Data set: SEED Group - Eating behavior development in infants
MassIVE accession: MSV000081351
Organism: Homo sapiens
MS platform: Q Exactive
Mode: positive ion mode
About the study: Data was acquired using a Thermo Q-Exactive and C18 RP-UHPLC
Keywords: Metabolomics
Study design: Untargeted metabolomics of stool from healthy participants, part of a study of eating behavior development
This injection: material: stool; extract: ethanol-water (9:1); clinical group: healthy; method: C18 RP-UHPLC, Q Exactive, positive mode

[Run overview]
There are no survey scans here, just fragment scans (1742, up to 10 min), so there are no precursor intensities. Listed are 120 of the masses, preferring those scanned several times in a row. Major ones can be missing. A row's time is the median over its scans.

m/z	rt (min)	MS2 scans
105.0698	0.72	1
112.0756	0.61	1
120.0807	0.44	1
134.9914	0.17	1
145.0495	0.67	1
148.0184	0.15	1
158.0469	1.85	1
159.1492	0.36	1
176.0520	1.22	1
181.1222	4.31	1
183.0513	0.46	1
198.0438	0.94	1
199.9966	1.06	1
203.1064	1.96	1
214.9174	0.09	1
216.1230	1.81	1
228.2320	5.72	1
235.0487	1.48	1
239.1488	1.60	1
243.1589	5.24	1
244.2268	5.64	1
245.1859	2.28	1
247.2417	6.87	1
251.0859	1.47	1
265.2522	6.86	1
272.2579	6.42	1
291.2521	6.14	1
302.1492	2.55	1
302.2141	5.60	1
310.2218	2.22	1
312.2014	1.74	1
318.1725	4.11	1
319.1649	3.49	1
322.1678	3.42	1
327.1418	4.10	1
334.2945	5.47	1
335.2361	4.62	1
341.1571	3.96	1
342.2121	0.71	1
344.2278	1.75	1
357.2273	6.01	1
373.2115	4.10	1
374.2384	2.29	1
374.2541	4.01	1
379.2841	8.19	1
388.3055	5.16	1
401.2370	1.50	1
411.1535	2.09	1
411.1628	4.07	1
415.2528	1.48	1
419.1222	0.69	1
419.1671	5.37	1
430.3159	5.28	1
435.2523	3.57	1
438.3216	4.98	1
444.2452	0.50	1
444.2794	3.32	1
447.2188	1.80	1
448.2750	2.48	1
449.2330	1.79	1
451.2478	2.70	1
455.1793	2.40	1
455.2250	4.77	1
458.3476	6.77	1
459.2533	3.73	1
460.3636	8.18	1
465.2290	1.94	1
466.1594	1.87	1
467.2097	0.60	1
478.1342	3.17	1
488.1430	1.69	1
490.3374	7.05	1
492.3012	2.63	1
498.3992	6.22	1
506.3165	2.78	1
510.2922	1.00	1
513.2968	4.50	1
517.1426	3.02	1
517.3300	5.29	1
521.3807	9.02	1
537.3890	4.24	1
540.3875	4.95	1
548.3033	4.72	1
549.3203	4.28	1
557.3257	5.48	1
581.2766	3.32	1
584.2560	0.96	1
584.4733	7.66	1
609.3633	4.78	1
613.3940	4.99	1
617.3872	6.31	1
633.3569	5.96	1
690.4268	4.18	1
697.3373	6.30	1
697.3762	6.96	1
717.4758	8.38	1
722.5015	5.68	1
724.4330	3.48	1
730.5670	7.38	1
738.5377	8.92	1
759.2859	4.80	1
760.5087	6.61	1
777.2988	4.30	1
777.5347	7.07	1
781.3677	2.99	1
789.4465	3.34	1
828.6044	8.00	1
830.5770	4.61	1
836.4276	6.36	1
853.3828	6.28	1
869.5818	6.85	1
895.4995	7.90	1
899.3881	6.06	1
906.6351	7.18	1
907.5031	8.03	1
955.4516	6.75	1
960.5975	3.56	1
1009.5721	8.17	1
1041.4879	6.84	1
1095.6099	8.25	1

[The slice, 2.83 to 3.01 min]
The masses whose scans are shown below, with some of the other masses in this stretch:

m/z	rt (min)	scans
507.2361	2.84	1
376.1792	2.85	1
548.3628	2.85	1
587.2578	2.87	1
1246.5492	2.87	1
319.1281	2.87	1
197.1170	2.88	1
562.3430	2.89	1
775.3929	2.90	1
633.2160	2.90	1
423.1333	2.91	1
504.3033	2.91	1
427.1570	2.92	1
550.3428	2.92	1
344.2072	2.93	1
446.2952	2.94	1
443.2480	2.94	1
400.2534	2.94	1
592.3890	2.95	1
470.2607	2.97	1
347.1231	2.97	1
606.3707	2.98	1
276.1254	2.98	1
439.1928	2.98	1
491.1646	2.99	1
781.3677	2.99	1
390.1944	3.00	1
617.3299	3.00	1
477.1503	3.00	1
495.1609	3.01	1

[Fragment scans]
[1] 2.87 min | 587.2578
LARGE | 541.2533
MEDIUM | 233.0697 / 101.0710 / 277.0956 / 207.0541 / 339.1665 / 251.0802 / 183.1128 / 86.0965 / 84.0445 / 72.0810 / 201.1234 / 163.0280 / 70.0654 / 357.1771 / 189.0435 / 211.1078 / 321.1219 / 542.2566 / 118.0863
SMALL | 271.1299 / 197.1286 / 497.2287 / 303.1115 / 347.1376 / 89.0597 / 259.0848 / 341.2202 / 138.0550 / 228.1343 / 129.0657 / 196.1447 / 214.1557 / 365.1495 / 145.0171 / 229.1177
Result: Precursor loses CH2O2 to 541.2533. By mass alone: 138.0550 C7H8NO2+, 129.0657 C5H9N2O2+, 118.0863 C5H12NO2+, 101.0710 C4H9N2O+, 89.0597 C4H9O2+, 86.0965 C5H12N+, 84.0445 C4H6NO+, 72.0810 C4H10N+, 70.0654 C4H8N+. Commonly read as 86.0965 (leucine or isoleucine immonium), 84.0445 (glutamate or glutamine fragment), though other structures fit. Formula: undetermined. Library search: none.

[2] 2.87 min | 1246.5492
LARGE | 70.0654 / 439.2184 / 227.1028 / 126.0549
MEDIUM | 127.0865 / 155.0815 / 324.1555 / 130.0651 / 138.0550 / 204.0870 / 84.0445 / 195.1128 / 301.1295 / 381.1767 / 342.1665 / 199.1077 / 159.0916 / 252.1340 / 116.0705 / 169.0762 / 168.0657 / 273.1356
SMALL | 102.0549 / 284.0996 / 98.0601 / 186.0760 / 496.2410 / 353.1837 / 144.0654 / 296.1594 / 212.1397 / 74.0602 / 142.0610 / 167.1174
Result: By mass alone: 168.0657 C8H10NO3+, 159.0916 C10H11N2+, 155.0815 C7H11N2O2+, 144.0654 C6H10NO3+, 138.0550 C7H8NO2+, 130.0651 C9H8N+, 127.0865 C6H11N2O+, 126.0549 C6H8NO2+, 116.0705 C5H10NO2+, 102.0549 C4H8NO2+, 98.0601 C5H8NO+, 84.0445 C4H6NO+, 70.0654 C4H8N+. Commonly read as 130.0651 (indole methylene), 84.0445 (glutamate or glutamine fragment), 70.0654 (proline immonium), though other structures fit. Formula: undetermined. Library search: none.

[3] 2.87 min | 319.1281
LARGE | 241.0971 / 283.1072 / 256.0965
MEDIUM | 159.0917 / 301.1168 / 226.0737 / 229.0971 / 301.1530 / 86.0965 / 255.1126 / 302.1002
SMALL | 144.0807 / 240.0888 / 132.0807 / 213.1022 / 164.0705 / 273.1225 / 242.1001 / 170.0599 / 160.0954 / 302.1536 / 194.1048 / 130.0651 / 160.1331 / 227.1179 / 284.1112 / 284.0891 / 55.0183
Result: C16H19N2O5+; most likely C16H18N2O5 as [M+H]+. No structure assigned.
Possible structures for C16H18N2O5 [M+H]+ (probability):
- 0.19 C=CC1=C(C)C(=O)NC1(O)C=C1NC(=O)C(CCC(=O)O)=C1C
- 0.08 C=CC1=C(C)C(=O)NC1=CC1(O)NC(=O)C(CCC(=O)O)=C1C
- 0.06 C=CC1=C(C)C(O)(C=C2NC(=O)C(CCC(=O)O)=C2C)NC1=O
- 0.67 none of these
Assigned peaks:
- 55.0183: C3H3O+
- 86.0965: C5H12N+
- 130.0651: C9H8N+
- 132.0807: C9H10N+
- 144.0807: C10H10N+
- 159.0917: C10H11N2+
- 164.0705: C9H10NO2+
- 170.0599: C11H8NO+
- 213.1022: C13H13N2O+
- 226.0737: C13H10N2O2+•
- 227.1179: C14H15N2O+
- 229.0971: C13H13N2O2+
- 241.0971: C14H13N2O2+
- 255.1126: C15H15N2O2+
- 256.0965: C15H14NO3+
- 273.1225: C15H17N2O3+
- 283.1072: C16H15N2O3+

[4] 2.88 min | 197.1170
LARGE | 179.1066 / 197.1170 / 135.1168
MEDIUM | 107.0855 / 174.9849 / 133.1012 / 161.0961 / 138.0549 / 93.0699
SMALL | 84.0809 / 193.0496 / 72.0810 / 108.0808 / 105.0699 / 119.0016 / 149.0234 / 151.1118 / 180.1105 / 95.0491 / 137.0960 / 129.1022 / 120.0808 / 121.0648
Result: Level 3: C11H16O3 | [M+H]+ | Loliolide or isomer | CC1(C)CC(O)CC2(C)OC(=O)C=C12. Class: Benzofurans.
Assigned peaks:
- 93.0699: C7H9+
- 95.0491: C6H7O+
- 105.0699: C8H9+
- 107.0855: C8H11+
- 121.0648: C8H9O+
- 135.1168: C10H15+
- 137.0960: C9H13O+
- 151.1118: C10H15O+
- 161.0961: C11H13O+
- 179.1066: C11H15O2+
- 197.1170: precursor

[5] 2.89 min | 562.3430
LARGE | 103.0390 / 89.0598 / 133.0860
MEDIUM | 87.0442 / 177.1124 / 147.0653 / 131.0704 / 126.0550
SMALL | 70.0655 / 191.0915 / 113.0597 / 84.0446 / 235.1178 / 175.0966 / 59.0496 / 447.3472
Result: C24H52NO13+; most likely C24H48O13 as [M+NH4]+. No structure assigned. Likely class: Carboxylic acids and derivatives.
Possible structures for C24H48O13 [M+NH4]+ (probability):
- 0.19 CCOC(=O)COCCOCCOCCOCCOCCOCCOCCOCCOCCOCCO (in silico)
- 0.03 COC(=O)CCOCCOCCOCCOCCOCCOCCOCCOCCOCCOCCO
- 0.78 none of these
Assigned peaks:
- 59.0496: C3H7O+
- 87.0442: C4H7O2+
- 89.0598: C4H9O2+
- 103.0390: C4H7O3+
- 113.0597: C6H9O2+
- 131.0704: C6H11O3+
- 147.0653: C6H11O4+
- 175.0966: C8H15O4+
- 177.1124: C8H17O4+
- 191.0915: C8H15O5+
- 235.1178: C10H19O6+

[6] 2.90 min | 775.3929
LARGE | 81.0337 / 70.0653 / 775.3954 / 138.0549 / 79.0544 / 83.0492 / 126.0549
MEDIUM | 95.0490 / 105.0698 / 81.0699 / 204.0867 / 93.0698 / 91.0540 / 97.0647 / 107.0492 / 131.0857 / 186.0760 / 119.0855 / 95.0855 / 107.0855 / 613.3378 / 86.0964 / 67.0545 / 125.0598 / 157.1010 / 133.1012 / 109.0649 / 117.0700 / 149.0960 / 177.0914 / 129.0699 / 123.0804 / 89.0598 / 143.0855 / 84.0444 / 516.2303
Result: By mass alone: 157.1010 C12H13+, 149.0960 C10H13O+, 143.0855 C11H11+, 138.0549 C7H8NO2+, 131.0857 C10H11+, 129.0699 C10H9+, 126.0549 C6H8NO2+, 125.0598 C7H9O2+, 123.0804 C8H11O+, 119.0855 C9H11+, 117.0700 C9H9+, 109.0649 C7H9O+, 107.0855 C8H11+, 107.0492 C7H7O+, 105.0698 C8H9+, 97.0647 C6H9O+, 95.0855 C7H11+, 95.0490 C6H7O+, 93.0698 C7H9+, 91.0540 C7H7+, 89.0598 C4H9O2+, 86.0964 C5H12N+, 84.0444 C4H6NO+, 83.0492 C5H7O+, 81.0699 C6H9+, 81.0337 C5H5O+, 79.0544 C6H7+, 70.0653 C4H8N+, 67.0545 C5H7+. Commonly read as 91.0540 (benzyl or tropylium), 86.0964 (leucine or isoleucine immonium), 70.0653 (proline immonium), though other structures fit. Formula: undetermined. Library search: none.

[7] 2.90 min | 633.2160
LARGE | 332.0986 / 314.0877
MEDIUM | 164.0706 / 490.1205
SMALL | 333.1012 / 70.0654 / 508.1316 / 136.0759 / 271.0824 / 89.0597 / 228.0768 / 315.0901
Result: By mass alone: 136.0759 C8H10NO+, 89.0597 C4H9O2+, 70.0654 C4H8N+. Formula: undetermined. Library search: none.

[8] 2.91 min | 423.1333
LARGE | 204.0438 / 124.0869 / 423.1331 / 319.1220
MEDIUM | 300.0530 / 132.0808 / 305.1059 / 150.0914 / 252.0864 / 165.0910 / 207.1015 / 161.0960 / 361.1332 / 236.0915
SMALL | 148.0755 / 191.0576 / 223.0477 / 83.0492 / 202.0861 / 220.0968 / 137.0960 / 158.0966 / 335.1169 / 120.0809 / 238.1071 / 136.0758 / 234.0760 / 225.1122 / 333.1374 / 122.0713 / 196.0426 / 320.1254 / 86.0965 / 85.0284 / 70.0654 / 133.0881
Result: C18H23N4O6S+; most likely C18H22N4O6S as [M+H]+. No structure assigned. Likely class: Benzene and substituted derivatives.
Assigned peaks:
- 70.0654: C4H8N+
- 83.0492: C5H7O+
- 85.0284: C4H5O2+
- 86.0965: C5H12N+
- 120.0809: C8H10N+
- 122.0713: C6H8N3+
- 124.0869: C6H10N3+
- 132.0808: C9H10N+
- 136.0758: C8H10NO+
- 137.0960: C9H13O+
- 148.0755: C9H10NO+
- 150.0914: C9H12NO+
- 158.0966: C11H12N+
- 161.0960: C11H13O+
- 165.0910: C10H13O2+
- 196.0426: C9H10NO2S+
- 202.0861: C12H12NO2+
- 207.1015: C12H15O3+
- 220.0968: C12H14NO3+
- 225.1122: C12H17O4+
- 234.0760: C12H12NO4+
- 236.0915: C12H14NO4+
- 238.1071: C12H16NO4+
- 252.0864: C12H14NO5+
- 300.0530: C12H14NO6S+
- 333.1374: C16H21N4O2S+
- 335.1169: C15H19N4O3S+
- 361.1332: C17H21N4O3S+
- 423.1331: precursor

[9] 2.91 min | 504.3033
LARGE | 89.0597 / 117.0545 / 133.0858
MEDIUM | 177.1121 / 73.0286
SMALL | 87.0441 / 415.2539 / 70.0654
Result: C21H46NO12+; most likely C21H42O12 as [M+NH4]+. No structure assigned. Likely class: Carboxylic acids and derivatives.
Possible structures for C21H42O12 [M+NH4]+ (probability):
- 0.14 O=C(O)CCOCCOCCOCCOCCOCCOCCOCCOCCOCCO
- 0.07 COC(=O)COCCOCCOCCOCCOCCOCCOCCOCCOCCO
- 0.79 none of these
Assigned peaks:
- 73.0286: C3H5O2+
- 87.0441: C4H7O2+
- 89.0597: C4H9O2+
- 117.0545: C5H9O3+
- 177.1121: C8H17O4+
- 415.2539: C18H39O10+

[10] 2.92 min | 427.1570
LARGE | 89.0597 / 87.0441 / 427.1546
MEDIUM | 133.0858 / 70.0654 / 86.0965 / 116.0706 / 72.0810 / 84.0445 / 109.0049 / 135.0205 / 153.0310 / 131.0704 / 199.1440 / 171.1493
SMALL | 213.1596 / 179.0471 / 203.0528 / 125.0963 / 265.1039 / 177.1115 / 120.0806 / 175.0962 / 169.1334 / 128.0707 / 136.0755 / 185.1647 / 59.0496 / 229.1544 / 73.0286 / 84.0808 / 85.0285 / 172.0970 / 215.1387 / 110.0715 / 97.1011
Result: By mass alone: 172.0970 C8H14NO3+, 171.1493 C9H19N2O+, 169.1334 C9H17N2O+, 136.0755 C8H10NO+, 131.0704 C6H11O3+, 128.0707 C6H10NO2+, 125.0963 C8H13O+, 120.0806 C8H10N+, 116.0706 C5H10NO2+, 110.0715 C5H8N3+, 89.0597 C4H9O2+, 87.0441 C4H7O2+, 86.0965 C5H12N+, 85.0285 C4H5O2+, 84.0808 C5H10N+, 84.0445 C4H6NO+, 73.0286 C3H5O2+, 72.0810 C4H10N+, 70.0654 C4H8N+, 59.0496 C3H7O+. Commonly read as 89.0597 (polyethylene glycol unit), 86.0965 (leucine or isoleucine immonium), 84.0445 (glutamate or glutamine fragment), though other structures fit. Formula: undetermined. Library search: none.

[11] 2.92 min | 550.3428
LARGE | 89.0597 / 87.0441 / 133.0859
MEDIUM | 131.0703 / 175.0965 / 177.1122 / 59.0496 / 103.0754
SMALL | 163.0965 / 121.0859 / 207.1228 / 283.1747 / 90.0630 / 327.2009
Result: C23H52NO13+; most likely C23H48O13 as [M+NH4]+. No structure assigned.
Assigned peaks:
- 59.0496: C3H7O+
- 87.0441: C4H7O2+
- 89.0597: C4H9O2+
- 103.0754: C5H11O2+
- 121.0859: C5H13O3+
- 131.0703: C6H11O3+
- 163.0965: C7H15O4+
- 175.0965: C8H15O4+
- 177.1122: C8H17O4+
- 207.1228: C9H19O5+
- 283.1747: C12H27O7+
- 327.2009: C14H31O8+

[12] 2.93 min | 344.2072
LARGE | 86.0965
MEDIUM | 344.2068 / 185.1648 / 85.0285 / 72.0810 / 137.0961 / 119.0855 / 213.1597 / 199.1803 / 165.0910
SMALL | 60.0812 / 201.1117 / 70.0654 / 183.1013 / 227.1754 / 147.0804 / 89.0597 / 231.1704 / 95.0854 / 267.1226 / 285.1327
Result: [M+H]+ of CAR 10:2;O2, C17H29NO6 (rule-based lipid annotation). The places of the oxygens and of any double bond are not determined.
Assigned peaks:
- 60.0812: C3H10N+
- 70.0654: C4H8N+
- 72.0810: C4H10N+
- 85.0285: C4H5O2+
- 86.0965: C5H12N+
- 89.0597: C4H9O2+
- 95.0854: C7H11+
- 119.0855: C9H11+
- 137.0961: C9H13O+
- 147.0804: C10H11O+
- 165.0910: C10H13O2+
- 183.1013: C10H15O3+
- 201.1117: C10H17O4+
- 267.1226: C14H19O5+
- 285.1327: C14H21O6+
- 344.2068: precursor

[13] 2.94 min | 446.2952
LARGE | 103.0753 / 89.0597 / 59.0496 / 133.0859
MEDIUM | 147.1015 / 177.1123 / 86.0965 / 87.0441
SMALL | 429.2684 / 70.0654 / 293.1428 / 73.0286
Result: Likely nonaethylene glycol monomethyl ether, COCCOCCOCCOCCOCCOCCOCCOCCOCCO (C19H40O10, [M+NH4]+). Likely class: Organooxygen compounds.
Possible structures for C19H40O10 [M+NH4]+ (probability):
- 0.74 nonaethylene glycol monomethyl ether, COCCOCCOCCOCCOCCOCCOCCOCCOCCO
- 0.26 none of these
Assigned peaks:
- 59.0496: C3H7O+
- 73.0286: C3H5O2+
- 87.0441: C4H7O2+
- 89.0597: C4H9O2+
- 103.0753: C5H11O2+ from *CCOCCOC
- 147.1015: C7H15O3+ from *CCOCCOCCOC
- 177.1123: C8H17O4+
- 429.2684: C19H41O10+

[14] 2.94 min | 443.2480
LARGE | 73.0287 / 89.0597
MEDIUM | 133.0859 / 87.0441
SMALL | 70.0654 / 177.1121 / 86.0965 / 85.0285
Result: C19H39O11+; most likely C19H38O11 as [M+H]+. No structure assigned.
Possible structures for C19H38O11 [M+H]+ (probability):
- 0.17 O=COCCOCCOCCOCCOCCOCCOCCOCCOCCO (in silico)
- 0.05 O=C(O)CCOCCOCCOCCOCCOCCOCCOCCOCCO
- 0.78 none of these
Assigned peaks:
- 73.0287: C3H5O2+
- 85.0285: C4H5O2+
- 87.0441: C4H7O2+
- 89.0597: C4H9O2+
- 177.1121: C8H17O4+

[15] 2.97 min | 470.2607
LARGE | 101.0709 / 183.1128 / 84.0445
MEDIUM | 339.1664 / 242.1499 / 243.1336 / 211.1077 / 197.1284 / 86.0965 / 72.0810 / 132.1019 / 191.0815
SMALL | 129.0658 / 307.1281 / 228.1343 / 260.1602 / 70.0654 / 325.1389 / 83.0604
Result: C21H36N5O7+; most likely C21H35N5O7 as [M+H]+. No structure assigned. Likely class: Polypeptides.
Assigned peaks:
- 70.0654: C4H8N+
- 72.0810: C4H10N+
- 83.0604: C4H7N2+
- 84.0445: C4H6NO+
- 86.0965: C5H12N+
- 101.0709: C4H9N2O+
- 129.0658: C5H9N2O2+
- 132.1019: C6H14NO2+
- 183.1128: C9H15N2O2+
- 191.0815: C10H11N2O2+
- 197.1284: C10H17N2O2+
- 211.1077: C10H15N2O3+
- 228.1343: C10H18N3O3+
- 242.1499: C11H20N3O3+
- 243.1336: C11H19N2O4+
- 260.1602: C11H22N3O4+
- 307.1281: C15H19N2O5+
- 325.1389: C15H21N2O6+
- 339.1664: C15H23N4O5+

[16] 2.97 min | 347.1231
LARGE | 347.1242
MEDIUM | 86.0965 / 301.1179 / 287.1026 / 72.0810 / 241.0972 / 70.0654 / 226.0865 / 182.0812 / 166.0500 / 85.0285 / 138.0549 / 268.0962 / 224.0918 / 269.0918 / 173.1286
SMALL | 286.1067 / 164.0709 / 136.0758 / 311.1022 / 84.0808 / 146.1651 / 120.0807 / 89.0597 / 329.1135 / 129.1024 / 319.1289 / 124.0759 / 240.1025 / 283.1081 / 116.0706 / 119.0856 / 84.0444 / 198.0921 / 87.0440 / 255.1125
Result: C17H19N2O6+; most likely C17H18N2O6 as [M+H]+. No structure assigned.
Assigned peaks:
- 70.0654: C4H8N+
- 72.0810: C4H10N+
- 84.0444: C4H6NO+
- 84.0808: C5H10N+
- 85.0285: C4H5O2+
- 86.0965: C5H12N+
- 87.0440: C4H7O2+
- 89.0597: C4H9O2+
- 116.0706: C5H10NO2+
- 119.0856: C9H11+
- 120.0807: C8H10N+
- 124.0759: C7H10NO+
- 129.1024: C6H13N2O+
- 136.0758: C8H10NO+
- 138.0549: C7H8NO2+
- 164.0709: C9H10NO2+
- 166.0500: C8H8NO3+
- 182.0812: C9H12NO3+
- 198.0921: C13H12NO+
- 224.0918: C11H14NO4+
- 226.0865: C14H12NO2+
- 240.1025: C15H14NO2+
- 241.0972: C14H13N2O2+
- 255.1125: C15H15N2O2+
- 268.0962: C16H14NO3+
- 269.0918: C15H13N2O3+
- 283.1081: C16H15N2O3+
- 286.1067: C16H16NO4+
- 287.1026: C15H15N2O4+
- 301.1179: C16H17N2O4+
- 311.1022: C17H15N2O4+
- 319.1289: C16H19N2O5+
- 329.1135: C17H17N2O5+
- 347.1242: precursor

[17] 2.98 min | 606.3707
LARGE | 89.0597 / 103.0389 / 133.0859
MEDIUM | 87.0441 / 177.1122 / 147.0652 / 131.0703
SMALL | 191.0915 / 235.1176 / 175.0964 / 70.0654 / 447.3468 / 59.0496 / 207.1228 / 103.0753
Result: C26H56NO14+; most likely C26H52O14 as [M+NH4]+. No structure assigned.
Possible structures for C26H52O14 [M+NH4]+ (probability):
- 0.11 CCOC(=O)COCCOCCOCCOCCOCCOCCOCCOCCOCCOCCOCCO (in silico)
- 0.06 COC(=O)CCOCCOCCOCCOCCOCCOCCOCCOCCOCCOCCOCCO
- 0.83 none of these
Assigned peaks:
- 59.0496: C3H7O+
- 87.0441: C4H7O2+
- 89.0597: C4H9O2+
- 103.0389: C4H7O3+
- 103.0753: C5H11O2+
- 131.0703: C6H11O3+
- 147.0652: C6H11O4+
- 175.0964: C8H15O4+
- 177.1122: C8H17O4+
- 191.0915: C8H15O5+
- 207.1228: C9H19O5+
- 235.1176: C10H19O6+

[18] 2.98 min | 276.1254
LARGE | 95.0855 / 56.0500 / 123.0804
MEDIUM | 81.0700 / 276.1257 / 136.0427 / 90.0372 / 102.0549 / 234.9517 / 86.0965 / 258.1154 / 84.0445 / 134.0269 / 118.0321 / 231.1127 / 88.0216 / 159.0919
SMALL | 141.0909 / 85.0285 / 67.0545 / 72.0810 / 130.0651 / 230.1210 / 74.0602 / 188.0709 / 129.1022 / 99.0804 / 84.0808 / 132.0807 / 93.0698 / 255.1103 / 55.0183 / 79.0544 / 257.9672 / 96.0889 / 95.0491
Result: Ion formula probably C12H22NO4S+.
Assigned peaks:
- 55.0183: C3H3O+
- 56.0500: C3H6N+
- 67.0545: C5H7+
- 72.0810: C4H10N+
- 74.0602: C3H8NO+
- 79.0544: C6H7+
- 81.0700: C6H9+
- 84.0445: C4H6NO+
- 84.0808: C5H10N+
- 85.0285: C4H5O2+
- 86.0965: C5H12N+
- 88.0216: C3H6NS+
- 90.0372: C3H8NS+
- 93.0698: C7H9+
- 95.0491: C6H7O+
- 95.0855: C7H11+
- 99.0804: C6H11O+
- 102.0549: C4H8NO2+
- 118.0321: C4H8NOS+
- 123.0804: C8H11O+
- 130.0651: C9H8N+
- 132.0807: C9H10N+
- 134.0269: C4H8NO2S+
- 136.0427: C4H10NO2S+
- 141.0909: C8H13O2+
- 230.1210: C11H20NO2S+
- 258.1154: C12H20NO3S+
- 276.1257: precursor

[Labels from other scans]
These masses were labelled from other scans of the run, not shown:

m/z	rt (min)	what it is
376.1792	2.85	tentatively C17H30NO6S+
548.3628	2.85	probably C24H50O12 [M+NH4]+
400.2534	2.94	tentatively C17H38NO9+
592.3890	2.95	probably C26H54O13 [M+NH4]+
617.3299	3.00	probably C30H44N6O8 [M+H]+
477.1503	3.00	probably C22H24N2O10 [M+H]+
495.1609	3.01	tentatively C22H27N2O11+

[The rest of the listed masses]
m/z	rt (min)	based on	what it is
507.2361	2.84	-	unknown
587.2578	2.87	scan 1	unknown
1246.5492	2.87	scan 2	unknown
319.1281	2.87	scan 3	probably C16H18N2O5 [M+H]+
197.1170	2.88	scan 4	tentatively Loliolide or an isomer, C11H16O3 [M+H]+
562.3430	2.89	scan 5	probably C24H48O13 [M+NH4]+
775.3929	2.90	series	likely an ethoxylated polymer, one of a series with steps of C2H4O
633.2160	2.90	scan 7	unknown
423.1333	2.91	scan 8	probably C18H22N4O6S [M+H]+
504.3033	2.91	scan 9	probably C21H42O12 [M+NH4]+
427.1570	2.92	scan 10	unknown
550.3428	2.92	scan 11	probably C23H48O13 [M+NH4]+, in a PEG-type series, so probably a contaminant
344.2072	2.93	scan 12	CAR 10:2;O2, C17H29NO6 [M+H]+
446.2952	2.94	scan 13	likely nonaethylene glycol monomethyl ether, C19H40O10 [M+NH4]+, usually a lab contaminant
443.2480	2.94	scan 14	probably C19H38O11 [M+H]+
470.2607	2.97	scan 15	probably C21H35N5O7 [M+H]+
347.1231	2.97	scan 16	probably C17H18N2O6 [M+H]+
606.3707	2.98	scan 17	probably C26H52O14 [M+NH4]+
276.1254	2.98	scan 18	tentatively C12H22NO4S+
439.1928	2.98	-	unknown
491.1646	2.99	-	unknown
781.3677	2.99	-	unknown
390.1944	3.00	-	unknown